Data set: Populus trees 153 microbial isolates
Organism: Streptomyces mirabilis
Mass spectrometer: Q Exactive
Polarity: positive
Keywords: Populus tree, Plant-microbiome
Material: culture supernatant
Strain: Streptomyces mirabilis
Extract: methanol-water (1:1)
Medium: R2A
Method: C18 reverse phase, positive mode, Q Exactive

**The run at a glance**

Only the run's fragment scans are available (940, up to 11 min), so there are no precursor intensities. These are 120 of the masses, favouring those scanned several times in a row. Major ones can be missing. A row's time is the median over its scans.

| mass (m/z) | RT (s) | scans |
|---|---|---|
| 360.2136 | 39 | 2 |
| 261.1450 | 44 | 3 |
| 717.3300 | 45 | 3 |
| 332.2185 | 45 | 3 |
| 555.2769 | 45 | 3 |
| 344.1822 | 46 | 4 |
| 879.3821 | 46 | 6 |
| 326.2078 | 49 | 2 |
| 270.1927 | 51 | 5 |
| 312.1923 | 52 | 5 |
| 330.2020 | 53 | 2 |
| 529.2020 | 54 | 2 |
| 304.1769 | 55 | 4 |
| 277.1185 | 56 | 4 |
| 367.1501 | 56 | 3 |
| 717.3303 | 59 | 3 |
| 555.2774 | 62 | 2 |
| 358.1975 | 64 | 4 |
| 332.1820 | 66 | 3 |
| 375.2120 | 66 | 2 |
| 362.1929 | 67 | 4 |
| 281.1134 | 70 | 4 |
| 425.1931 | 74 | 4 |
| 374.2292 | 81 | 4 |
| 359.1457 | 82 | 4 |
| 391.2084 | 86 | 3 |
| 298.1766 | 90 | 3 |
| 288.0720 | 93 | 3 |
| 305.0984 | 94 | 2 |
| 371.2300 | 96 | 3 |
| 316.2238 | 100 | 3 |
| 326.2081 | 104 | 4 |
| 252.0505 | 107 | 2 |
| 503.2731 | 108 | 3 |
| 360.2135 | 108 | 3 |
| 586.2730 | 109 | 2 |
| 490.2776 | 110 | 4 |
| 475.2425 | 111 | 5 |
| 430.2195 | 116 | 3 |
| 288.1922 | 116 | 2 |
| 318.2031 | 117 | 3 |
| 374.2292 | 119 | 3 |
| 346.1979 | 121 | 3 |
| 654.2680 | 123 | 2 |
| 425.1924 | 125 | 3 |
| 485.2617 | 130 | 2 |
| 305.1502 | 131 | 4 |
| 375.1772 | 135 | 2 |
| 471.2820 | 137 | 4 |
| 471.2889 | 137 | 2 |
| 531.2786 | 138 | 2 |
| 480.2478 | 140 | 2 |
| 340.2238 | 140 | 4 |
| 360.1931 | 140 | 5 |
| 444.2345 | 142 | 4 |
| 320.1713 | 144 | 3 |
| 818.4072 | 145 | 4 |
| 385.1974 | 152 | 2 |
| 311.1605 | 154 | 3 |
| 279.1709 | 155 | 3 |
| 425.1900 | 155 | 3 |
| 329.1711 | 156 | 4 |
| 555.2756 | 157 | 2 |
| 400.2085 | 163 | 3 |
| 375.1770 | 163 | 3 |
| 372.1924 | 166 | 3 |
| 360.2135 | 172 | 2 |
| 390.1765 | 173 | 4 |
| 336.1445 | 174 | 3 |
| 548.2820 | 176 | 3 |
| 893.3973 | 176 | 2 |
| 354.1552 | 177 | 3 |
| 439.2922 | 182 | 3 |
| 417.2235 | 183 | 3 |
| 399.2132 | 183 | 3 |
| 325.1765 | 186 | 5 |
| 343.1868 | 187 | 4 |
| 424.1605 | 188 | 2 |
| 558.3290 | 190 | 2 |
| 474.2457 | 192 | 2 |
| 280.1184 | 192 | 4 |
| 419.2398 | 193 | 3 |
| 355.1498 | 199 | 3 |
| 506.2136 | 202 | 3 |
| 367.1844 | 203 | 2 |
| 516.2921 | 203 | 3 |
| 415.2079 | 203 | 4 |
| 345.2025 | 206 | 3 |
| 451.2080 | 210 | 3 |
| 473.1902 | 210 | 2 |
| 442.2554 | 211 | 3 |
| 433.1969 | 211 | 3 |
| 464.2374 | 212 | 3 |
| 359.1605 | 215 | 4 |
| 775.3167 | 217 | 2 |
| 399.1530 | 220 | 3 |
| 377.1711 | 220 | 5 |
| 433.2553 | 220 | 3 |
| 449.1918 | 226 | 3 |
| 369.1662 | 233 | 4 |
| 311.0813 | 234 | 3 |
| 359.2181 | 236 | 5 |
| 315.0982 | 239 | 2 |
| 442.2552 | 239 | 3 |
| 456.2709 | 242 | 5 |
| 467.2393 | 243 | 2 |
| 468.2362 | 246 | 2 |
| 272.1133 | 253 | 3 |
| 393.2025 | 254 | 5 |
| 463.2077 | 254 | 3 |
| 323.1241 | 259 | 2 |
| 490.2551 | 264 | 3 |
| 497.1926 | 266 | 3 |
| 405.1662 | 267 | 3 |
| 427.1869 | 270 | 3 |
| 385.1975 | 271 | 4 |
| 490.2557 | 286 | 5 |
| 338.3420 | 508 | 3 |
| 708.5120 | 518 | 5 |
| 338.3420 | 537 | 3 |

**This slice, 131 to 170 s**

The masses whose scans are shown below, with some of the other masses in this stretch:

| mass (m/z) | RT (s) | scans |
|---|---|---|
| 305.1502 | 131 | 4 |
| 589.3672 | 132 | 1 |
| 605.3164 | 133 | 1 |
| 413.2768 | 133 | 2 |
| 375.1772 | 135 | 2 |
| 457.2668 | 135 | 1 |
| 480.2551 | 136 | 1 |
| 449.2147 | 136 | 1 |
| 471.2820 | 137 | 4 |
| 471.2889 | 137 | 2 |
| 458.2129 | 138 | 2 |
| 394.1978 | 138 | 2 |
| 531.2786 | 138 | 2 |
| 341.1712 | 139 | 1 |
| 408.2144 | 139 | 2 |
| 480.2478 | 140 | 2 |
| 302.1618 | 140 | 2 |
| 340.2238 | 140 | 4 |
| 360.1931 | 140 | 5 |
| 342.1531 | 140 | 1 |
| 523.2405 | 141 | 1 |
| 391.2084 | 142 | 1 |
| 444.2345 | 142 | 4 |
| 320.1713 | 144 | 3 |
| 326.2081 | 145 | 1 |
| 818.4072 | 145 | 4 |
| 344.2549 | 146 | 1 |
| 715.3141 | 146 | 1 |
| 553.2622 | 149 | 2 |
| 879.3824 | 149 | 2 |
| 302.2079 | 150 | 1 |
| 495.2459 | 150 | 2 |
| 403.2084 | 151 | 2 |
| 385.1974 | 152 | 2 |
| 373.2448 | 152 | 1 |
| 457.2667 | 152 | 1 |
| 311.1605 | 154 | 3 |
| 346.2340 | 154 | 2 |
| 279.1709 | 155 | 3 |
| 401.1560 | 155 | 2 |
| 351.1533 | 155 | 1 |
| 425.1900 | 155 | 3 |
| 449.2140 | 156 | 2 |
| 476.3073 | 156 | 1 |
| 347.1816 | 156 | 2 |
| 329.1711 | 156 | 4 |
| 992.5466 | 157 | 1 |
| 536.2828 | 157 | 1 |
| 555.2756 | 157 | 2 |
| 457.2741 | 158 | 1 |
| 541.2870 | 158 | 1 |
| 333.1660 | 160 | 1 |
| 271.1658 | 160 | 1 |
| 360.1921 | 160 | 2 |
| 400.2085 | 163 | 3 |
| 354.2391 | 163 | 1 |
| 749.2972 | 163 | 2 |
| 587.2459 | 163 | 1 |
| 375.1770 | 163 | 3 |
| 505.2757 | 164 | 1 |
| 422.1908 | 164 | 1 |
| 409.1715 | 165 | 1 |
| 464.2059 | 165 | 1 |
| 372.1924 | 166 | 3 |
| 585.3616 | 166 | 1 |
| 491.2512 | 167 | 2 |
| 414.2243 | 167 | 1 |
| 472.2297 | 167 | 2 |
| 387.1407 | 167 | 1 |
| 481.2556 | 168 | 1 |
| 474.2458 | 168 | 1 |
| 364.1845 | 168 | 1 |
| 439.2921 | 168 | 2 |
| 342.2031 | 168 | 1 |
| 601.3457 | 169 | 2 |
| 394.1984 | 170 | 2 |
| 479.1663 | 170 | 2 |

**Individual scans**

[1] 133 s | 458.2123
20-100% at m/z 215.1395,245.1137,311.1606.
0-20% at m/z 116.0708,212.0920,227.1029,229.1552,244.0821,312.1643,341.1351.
Small ions: 116.0708 C5H10NO2+.

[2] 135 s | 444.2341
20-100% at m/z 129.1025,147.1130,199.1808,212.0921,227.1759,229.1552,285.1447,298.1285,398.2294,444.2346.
Assigned ions: 398.2294 C19H32N3O6+, 285.1447 C13H21N2O5+, 229.1552 C11H21N2O3+, 212.0921 C10H14NO4+, 199.1808 C11H23N2O+, 129.1025 C6H13N2O+. Ion C20H34N3O8+, likely [M+H]+ of C20H33N3O8; structure open. Confidence 0.72.

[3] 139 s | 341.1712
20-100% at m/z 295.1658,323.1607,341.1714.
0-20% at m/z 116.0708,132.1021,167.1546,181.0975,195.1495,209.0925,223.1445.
Assigned ions: 323.1607 C16H23N2O5+, 295.1658 C15H23N2O4+. Ion C16H25N2O6+, likely [M+H]+ of C16H24N2O6; structure open. Confidence 0.78.

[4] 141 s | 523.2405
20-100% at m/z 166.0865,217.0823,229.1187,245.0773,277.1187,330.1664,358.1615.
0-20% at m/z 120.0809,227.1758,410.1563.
Fragments: 358.1615 C15H24N3O7+, 330.1664 C14H24N3O6+, 277.1187 C14H17N2O4+, 245.0773 C9H13N2O6+, 229.1187 C10H17N2O4+, 217.0823 C8H13N2O5+. Ion C24H35N4O9+, likely [M+H]+ of C24H34N4O9; structure open. Confidence 0.98.

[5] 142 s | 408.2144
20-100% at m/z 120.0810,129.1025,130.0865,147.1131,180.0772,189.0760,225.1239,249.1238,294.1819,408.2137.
Fragments: 147.1131 C6H15N2O2+, 129.1025 C6H13N2O+. Ion C20H30N3O6+, likely [M+H]+ of C20H29N3O6; structure open. Confidence 0.90.

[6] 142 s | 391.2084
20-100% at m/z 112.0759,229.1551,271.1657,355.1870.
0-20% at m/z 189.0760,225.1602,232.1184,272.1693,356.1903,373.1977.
Fragment formulas: 355.1870 C17H27N2O6+, 271.1657 C13H23N2O4+, 229.1551 C11H21N2O3+, 112.0759 C6H10NO+. Ion C17H31N2O8+, likely [M+H]+ of C17H30N2O8; structure open. Confidence 0.92.

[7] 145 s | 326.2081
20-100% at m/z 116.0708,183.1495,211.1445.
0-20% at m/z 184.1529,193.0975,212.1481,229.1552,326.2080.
Assigned product ions: 211.1445 C11H19N2O2+, 183.1495 C10H19N2O+, 116.0708 C5H10NO2+. Ion C16H28N3O4+, likely [M+H]+ of C16H27N3O4; structure open. Confidence 0.99.
Possible structures for C16H27N3O4 [M+H]+ (probability): Pro-Ile-Pro, CCC(C)C(NC(=O)C1CCCN1)C(=O)N1CCCC1C(=O)O: 47%; Pro-Leu-Pro, CC(C)CC(NC(=O)C1CCCN1)C(=O)N1CCCC1C(=O)O: 14%; none of these: 39%

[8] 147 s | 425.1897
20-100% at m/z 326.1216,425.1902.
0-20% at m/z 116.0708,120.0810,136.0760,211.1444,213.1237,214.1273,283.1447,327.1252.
Ion C18H30N2NaO8+, likely [M+Na]+ of C18H30N2O8; structure open. Another ion of the same compound would help confirm this. Confidence 0.91.

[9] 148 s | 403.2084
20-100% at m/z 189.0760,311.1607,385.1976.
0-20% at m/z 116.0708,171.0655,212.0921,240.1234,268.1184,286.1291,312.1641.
Elutes with scan 8, and the two masses fit one molecule, C18H30N2O8, as [M+Na]+ there and [M+H]+ here. So this ion is probably C18H31N2O8+.

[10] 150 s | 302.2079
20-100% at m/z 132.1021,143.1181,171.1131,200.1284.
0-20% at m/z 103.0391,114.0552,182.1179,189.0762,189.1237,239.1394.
Peaks explained: 200.1284 C10H18NO3+, 171.1131 C8H15N2O2+, 143.1181 C7H15N2O+, 132.1021 C6H14NO2+. Ion C14H28N3O4+, likely [M+H]+ of C14H27N3O4; structure open. Confidence 0.91.
Possible structures for C14H27N3O4 [M+H]+ (probability): Gly-Leu-Leu, CC(C)CC(NC(=O)C(CC(C)C)NC(=O)CN)C(=O)O: 7%; Gly-Leu-Ile, CCC(C)C(NC(=O)C(CC(C)C)NC(=O)CN)C(=O)O: 6%; CC(C)CC(N)C(=O)NCC(=O)NC(CC(C)C)C(=O)O: 5%; none of these: 82%

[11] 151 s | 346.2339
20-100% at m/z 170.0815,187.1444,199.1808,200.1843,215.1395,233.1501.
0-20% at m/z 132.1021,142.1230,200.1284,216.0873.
Fragment formulas: 233.1501 C10H21N2O4+, 215.1395 C10H19N2O3+, 187.1444 C9H19N2O2+, 170.0815 C8H12NO3+. Ion C16H32N3O5+, likely [M+H]+ of C16H31N3O5; structure open. Confidence 0.97.

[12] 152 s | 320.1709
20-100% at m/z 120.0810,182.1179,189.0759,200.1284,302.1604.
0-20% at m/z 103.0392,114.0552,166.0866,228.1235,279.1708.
Ion C14H26NO7+, likely [M+H]+ of C14H25NO7; structure open. Confidence 0.97.

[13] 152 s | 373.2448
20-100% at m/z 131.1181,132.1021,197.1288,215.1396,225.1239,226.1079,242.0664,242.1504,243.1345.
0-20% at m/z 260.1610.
Assigned ions: 243.1345 C11H19N2O4+, 242.1504 C11H20N3O3+, 215.1396 C10H19N2O3+, 131.1181 C6H15N2O+. Ion C17H33N4O5+, likely [M+H]+ of C17H32N4O5; structure open. Confidence 1.00.

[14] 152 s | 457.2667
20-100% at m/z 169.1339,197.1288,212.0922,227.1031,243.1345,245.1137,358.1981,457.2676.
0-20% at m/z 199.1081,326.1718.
Ion C21H37N4O7+, likely [M+H]+ of C21H36N4O7; structure open. Confidence 0.97.

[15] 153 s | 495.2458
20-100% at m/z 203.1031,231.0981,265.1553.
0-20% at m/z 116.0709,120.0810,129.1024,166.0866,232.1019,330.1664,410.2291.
Fragment formulas: 265.1553 C14H21N2O3+, 231.0981 C9H15N2O5+, 203.1031 C8H15N2O4+. Ion C23H35N4O8+, likely [M+H]+ of C23H34N4O8; structure open. Confidence 0.96.
Possible structures for C23H34N4O8 [M+H]+ (probability): CC(C)C(NC(=O)C(CCC(=O)O)NC(=O)C(N)C(C)O)C(=O)NC(Cc1ccccc1)C(=O)O (in silico): 17%; none of these: 83%

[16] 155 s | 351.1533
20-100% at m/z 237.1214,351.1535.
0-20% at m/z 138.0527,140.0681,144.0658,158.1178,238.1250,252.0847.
Assigned ions: 252.0847 C10H15NNaO5+, 237.1214 C10H18N2NaO3+, 138.0527 C5H9NNaO2+. Ion C15H24N2NaO6+, likely [M+Na]+ of C15H24N2O6; structure open. Confidence 0.99. Likely class: Carboxylic acids and derivatives.

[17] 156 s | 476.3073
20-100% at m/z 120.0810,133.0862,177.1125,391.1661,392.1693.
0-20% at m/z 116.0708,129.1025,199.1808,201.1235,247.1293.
Fragments: 177.1125 C8H17O4+, 133.0862 C6H13O3+. Best ion formula, uncertain: C20H46NO11+. Confidence 0.57.

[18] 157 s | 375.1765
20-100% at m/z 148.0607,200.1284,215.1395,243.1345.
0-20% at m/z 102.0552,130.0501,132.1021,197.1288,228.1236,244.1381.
Assigned product ions: 243.1345 C11H19N2O4+, 215.1395 C10H19N2O3+, 200.1284 C10H18NO3+, 148.0607 C5H10NO4+. Ion C16H27N2O8+, likely [M+H]+ of C16H26N2O8; structure open. Confidence 0.98.

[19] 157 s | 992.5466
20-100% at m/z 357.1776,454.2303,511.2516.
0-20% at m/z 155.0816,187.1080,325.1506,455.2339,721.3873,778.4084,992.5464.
Small ions: 155.0816 C7H11N2O2+.

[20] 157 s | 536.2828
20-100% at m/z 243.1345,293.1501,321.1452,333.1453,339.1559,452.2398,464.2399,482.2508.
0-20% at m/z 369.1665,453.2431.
Mass differences fit 3 H2O to 482.2508.

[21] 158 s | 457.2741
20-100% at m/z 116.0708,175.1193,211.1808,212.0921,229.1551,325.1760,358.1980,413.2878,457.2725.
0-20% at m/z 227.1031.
Small ions: 116.0708 C5H10NO2+.

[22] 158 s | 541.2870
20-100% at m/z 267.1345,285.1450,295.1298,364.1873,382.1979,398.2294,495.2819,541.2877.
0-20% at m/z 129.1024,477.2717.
Mass differences fit CH2O2 to 495.2819, CH2O2 + H2O to 477.2717. Fragment formulas: 495.2819 C24H39N4O7+, 398.2294 C19H32N3O6+, 382.1979 C18H28N3O6+, 364.1873 C18H26N3O5+, 285.1450 C13H21N2O5+, 267.1345 C13H19N2O4+. Ion C25H41N4O9+, likely [M+H]+ of C25H40N4O9; structure open. Confidence 0.89.

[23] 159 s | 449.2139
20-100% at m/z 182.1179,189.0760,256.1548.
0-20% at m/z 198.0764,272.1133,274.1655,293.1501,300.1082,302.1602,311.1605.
Best ion formula, uncertain: C19H33N2O10+. This scan alone may not settle the call. Confidence 0.62.

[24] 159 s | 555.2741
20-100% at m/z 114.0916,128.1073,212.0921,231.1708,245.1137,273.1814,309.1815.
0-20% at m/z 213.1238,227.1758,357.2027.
Small ions: 128.1073 C7H14NO+, 114.0916 C6H12NO+. Tentative formulas, best first: C27H43N2O8S+, score 0.29.

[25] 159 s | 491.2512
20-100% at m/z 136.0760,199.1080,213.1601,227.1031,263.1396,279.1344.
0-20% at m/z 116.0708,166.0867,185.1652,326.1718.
Peaks explained: 279.1344 C14H19N2O4+, 263.1396 C14H19N2O3+, 227.1031 C10H15N2O4+, 213.1601 C11H21N2O2+, 199.1080 C9H15N2O3+, 136.0760 C8H10NO+. Ion C24H35N4O7+, likely [M+H]+ of C24H34N4O7; structure open. Confidence 0.76.

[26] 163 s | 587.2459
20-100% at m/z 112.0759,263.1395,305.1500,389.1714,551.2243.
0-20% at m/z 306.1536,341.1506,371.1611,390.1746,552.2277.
Fragment formulas: 305.1500 C16H21N2O4+, 112.0759 C6H10NO+. Ion C26H39N2O13+, likely [M+H]+ of C26H38N2O13; structure open. Confidence 0.93.

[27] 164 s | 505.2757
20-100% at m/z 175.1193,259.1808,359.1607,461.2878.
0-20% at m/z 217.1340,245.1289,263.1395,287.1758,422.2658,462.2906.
Best ion formula, uncertain: C24H37N6O6+. This scan alone may not settle the call. Confidence 0.73.

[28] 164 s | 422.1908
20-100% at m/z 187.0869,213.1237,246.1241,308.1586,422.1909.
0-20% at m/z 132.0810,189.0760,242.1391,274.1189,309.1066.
Best ion formula, uncertain: C18H29N3NaO7+. This scan alone may not settle the call. Confidence 0.62.

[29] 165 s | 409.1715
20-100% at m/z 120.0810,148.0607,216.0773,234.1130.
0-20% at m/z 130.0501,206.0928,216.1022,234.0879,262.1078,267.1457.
Mass differences fit C8H13NO5 to 206.0928. Best ion formula, uncertain: C18H25N4O7+. Another ion of the same compound would help confirm this. Confidence 0.70.

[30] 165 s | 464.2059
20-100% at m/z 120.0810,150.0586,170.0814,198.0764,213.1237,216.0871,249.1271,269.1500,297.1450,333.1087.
Small ions: 170.0814 C8H12NO3+. Tentative formulas, best first: C19H34N3O8S+, score 0.21.

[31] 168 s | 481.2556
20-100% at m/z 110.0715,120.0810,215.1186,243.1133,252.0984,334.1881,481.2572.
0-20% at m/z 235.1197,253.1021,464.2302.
Mass differences fit NH3 to 464.2302. Best ion formula, uncertain: C25H33N6O4+. This scan alone may not settle the call. Confidence 0.75.

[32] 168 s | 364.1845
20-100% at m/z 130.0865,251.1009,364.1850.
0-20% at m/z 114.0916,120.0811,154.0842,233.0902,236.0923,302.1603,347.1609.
Ion C16H27N3NaO5+, likely [M+Na]+ of C16H27N3O5; structure open. This scan alone may not settle the call. Confidence 0.91.

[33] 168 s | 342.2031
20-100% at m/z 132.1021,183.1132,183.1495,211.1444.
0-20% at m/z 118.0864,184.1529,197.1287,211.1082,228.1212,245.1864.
Appears at about the same time as scan 32, and together they fit one molecule, C16H27N3O5, as [M+Na]+ there and [M+H]+ here. The ion is then C16H28N3O5+.

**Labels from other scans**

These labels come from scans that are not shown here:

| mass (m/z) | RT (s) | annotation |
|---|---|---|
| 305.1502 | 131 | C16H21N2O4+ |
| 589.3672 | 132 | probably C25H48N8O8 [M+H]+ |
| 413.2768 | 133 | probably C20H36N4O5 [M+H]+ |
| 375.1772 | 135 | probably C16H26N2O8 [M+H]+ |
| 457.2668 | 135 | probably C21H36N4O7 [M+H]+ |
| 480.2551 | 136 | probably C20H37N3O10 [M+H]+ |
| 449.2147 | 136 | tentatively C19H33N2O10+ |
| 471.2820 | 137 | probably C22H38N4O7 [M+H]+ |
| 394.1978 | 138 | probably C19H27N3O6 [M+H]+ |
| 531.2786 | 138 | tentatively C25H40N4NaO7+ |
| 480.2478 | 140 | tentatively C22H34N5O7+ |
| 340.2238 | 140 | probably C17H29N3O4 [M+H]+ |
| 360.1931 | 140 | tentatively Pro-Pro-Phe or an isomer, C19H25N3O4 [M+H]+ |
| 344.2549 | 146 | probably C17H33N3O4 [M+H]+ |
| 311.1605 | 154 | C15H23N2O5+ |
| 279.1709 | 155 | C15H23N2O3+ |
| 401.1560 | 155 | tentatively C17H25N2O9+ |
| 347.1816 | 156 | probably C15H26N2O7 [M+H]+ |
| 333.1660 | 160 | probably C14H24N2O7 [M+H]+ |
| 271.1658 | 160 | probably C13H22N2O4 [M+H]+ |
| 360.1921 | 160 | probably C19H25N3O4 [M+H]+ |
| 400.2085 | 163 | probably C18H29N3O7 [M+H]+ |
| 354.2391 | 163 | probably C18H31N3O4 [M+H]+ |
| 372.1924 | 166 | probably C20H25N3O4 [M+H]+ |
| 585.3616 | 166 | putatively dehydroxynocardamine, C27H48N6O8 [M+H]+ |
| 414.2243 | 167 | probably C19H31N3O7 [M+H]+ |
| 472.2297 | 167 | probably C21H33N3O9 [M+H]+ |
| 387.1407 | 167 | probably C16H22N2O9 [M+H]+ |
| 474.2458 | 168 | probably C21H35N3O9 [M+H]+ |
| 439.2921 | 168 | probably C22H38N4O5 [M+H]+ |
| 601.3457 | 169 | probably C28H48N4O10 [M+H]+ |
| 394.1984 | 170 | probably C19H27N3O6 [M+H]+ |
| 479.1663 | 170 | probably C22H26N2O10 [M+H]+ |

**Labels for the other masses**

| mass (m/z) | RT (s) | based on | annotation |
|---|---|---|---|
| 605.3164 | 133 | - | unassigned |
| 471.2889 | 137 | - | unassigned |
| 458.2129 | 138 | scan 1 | unassigned |
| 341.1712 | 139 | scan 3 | probably C16H24N2O6 [M+H]+ |
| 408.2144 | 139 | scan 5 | probably C20H29N3O6 [M+H]+ |
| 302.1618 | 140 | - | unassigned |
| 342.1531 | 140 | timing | probably [M+Na]+ of the molecule that gives 320.1713 (C14H25NO7) |
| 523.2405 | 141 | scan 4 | probably C24H34N4O9 [M+H]+ |
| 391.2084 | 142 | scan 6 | probably C17H30N2O8 [M+H]+ |
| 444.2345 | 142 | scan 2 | probably C20H33N3O8 [M+H]+ |
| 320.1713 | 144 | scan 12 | probably C14H25NO7 [M+H]+ |
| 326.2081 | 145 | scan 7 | probably C16H27N3O4 [M+H]+ |
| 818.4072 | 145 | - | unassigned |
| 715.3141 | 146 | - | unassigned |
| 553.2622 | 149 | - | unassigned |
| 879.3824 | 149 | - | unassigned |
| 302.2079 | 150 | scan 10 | probably C14H27N3O4 [M+H]+ |
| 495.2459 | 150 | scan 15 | probably C23H34N4O8 [M+H]+ |
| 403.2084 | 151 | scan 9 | probably C18H30N2O8 [M+H]+ |
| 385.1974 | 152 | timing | probably [M+H-H2O]+ of the molecule that gives 403.2084 (C18H30N2O8) |
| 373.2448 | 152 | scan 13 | probably C17H32N4O5 [M+H]+ |
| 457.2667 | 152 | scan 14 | probably C21H36N4O7 [M+H]+ |
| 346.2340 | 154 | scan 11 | probably C16H31N3O5 [M+H]+ |
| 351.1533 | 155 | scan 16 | probably C15H24N2O6 [M+Na]+ |
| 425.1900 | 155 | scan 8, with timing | probably [M+Na]+ of the molecule that gives 403.2084 (C18H30N2O8) |
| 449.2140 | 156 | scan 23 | tentatively C19H33N2O10+ |
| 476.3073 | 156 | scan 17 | tentatively C20H46NO11+ |
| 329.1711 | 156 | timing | probably [M+H]+ of the molecule that gives 351.1533 (C15H24N2O6) |
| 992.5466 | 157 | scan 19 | unassigned |
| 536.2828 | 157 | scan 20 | unassigned |
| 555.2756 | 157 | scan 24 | unassigned |
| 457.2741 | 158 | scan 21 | unassigned |
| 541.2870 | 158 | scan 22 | probably C25H40N4O9 [M+H]+ |
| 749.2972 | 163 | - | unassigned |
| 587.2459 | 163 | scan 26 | probably C26H38N2O13 [M+H]+ |
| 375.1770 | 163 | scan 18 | probably C16H26N2O8 [M+H]+ |
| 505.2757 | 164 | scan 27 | tentatively C24H37N6O6+ |
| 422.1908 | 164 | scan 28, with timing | probably [M+Na]+ of the molecule that gives 400.2085 (C18H29N3O7) |
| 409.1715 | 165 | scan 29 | tentatively C18H25N4O7+ |
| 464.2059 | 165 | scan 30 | unassigned |
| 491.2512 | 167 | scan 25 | probably C24H34N4O7 [M+H]+ |
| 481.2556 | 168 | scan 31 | tentatively C25H33N6O4+ |
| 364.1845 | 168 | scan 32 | probably C16H27N3O5 [M+Na]+ |
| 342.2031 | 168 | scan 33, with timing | probably [M+H]+ of the molecule that gives 364.1845 (C16H27N3O5) |

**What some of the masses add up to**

- At 144 s, 2 masses probably come from one molecule, C14H25NO7: 320.1713 [M+H]+ and 342.1531 [M+Na]+.
- At 151 s, 3 masses probably come from one molecule, C18H30N2O8: 403.2084 [M+H]+, 425.1900 [M+Na]+ and 385.1974 [M+H-H2O]+.
- At 155 s, 2 masses probably come from one molecule, C15H24N2O6: 351.1533 [M+Na]+ and 329.1711 [M+H]+.
- At 163 s, 2 masses probably come from one molecule, C18H29N3O7: 400.2085 [M+H]+ and 422.1908 [M+Na]+.
- At 168 s, 2 masses probably come from one molecule, C16H27N3O5: 364.1845 [M+Na]+ and 342.2031 [M+H]+.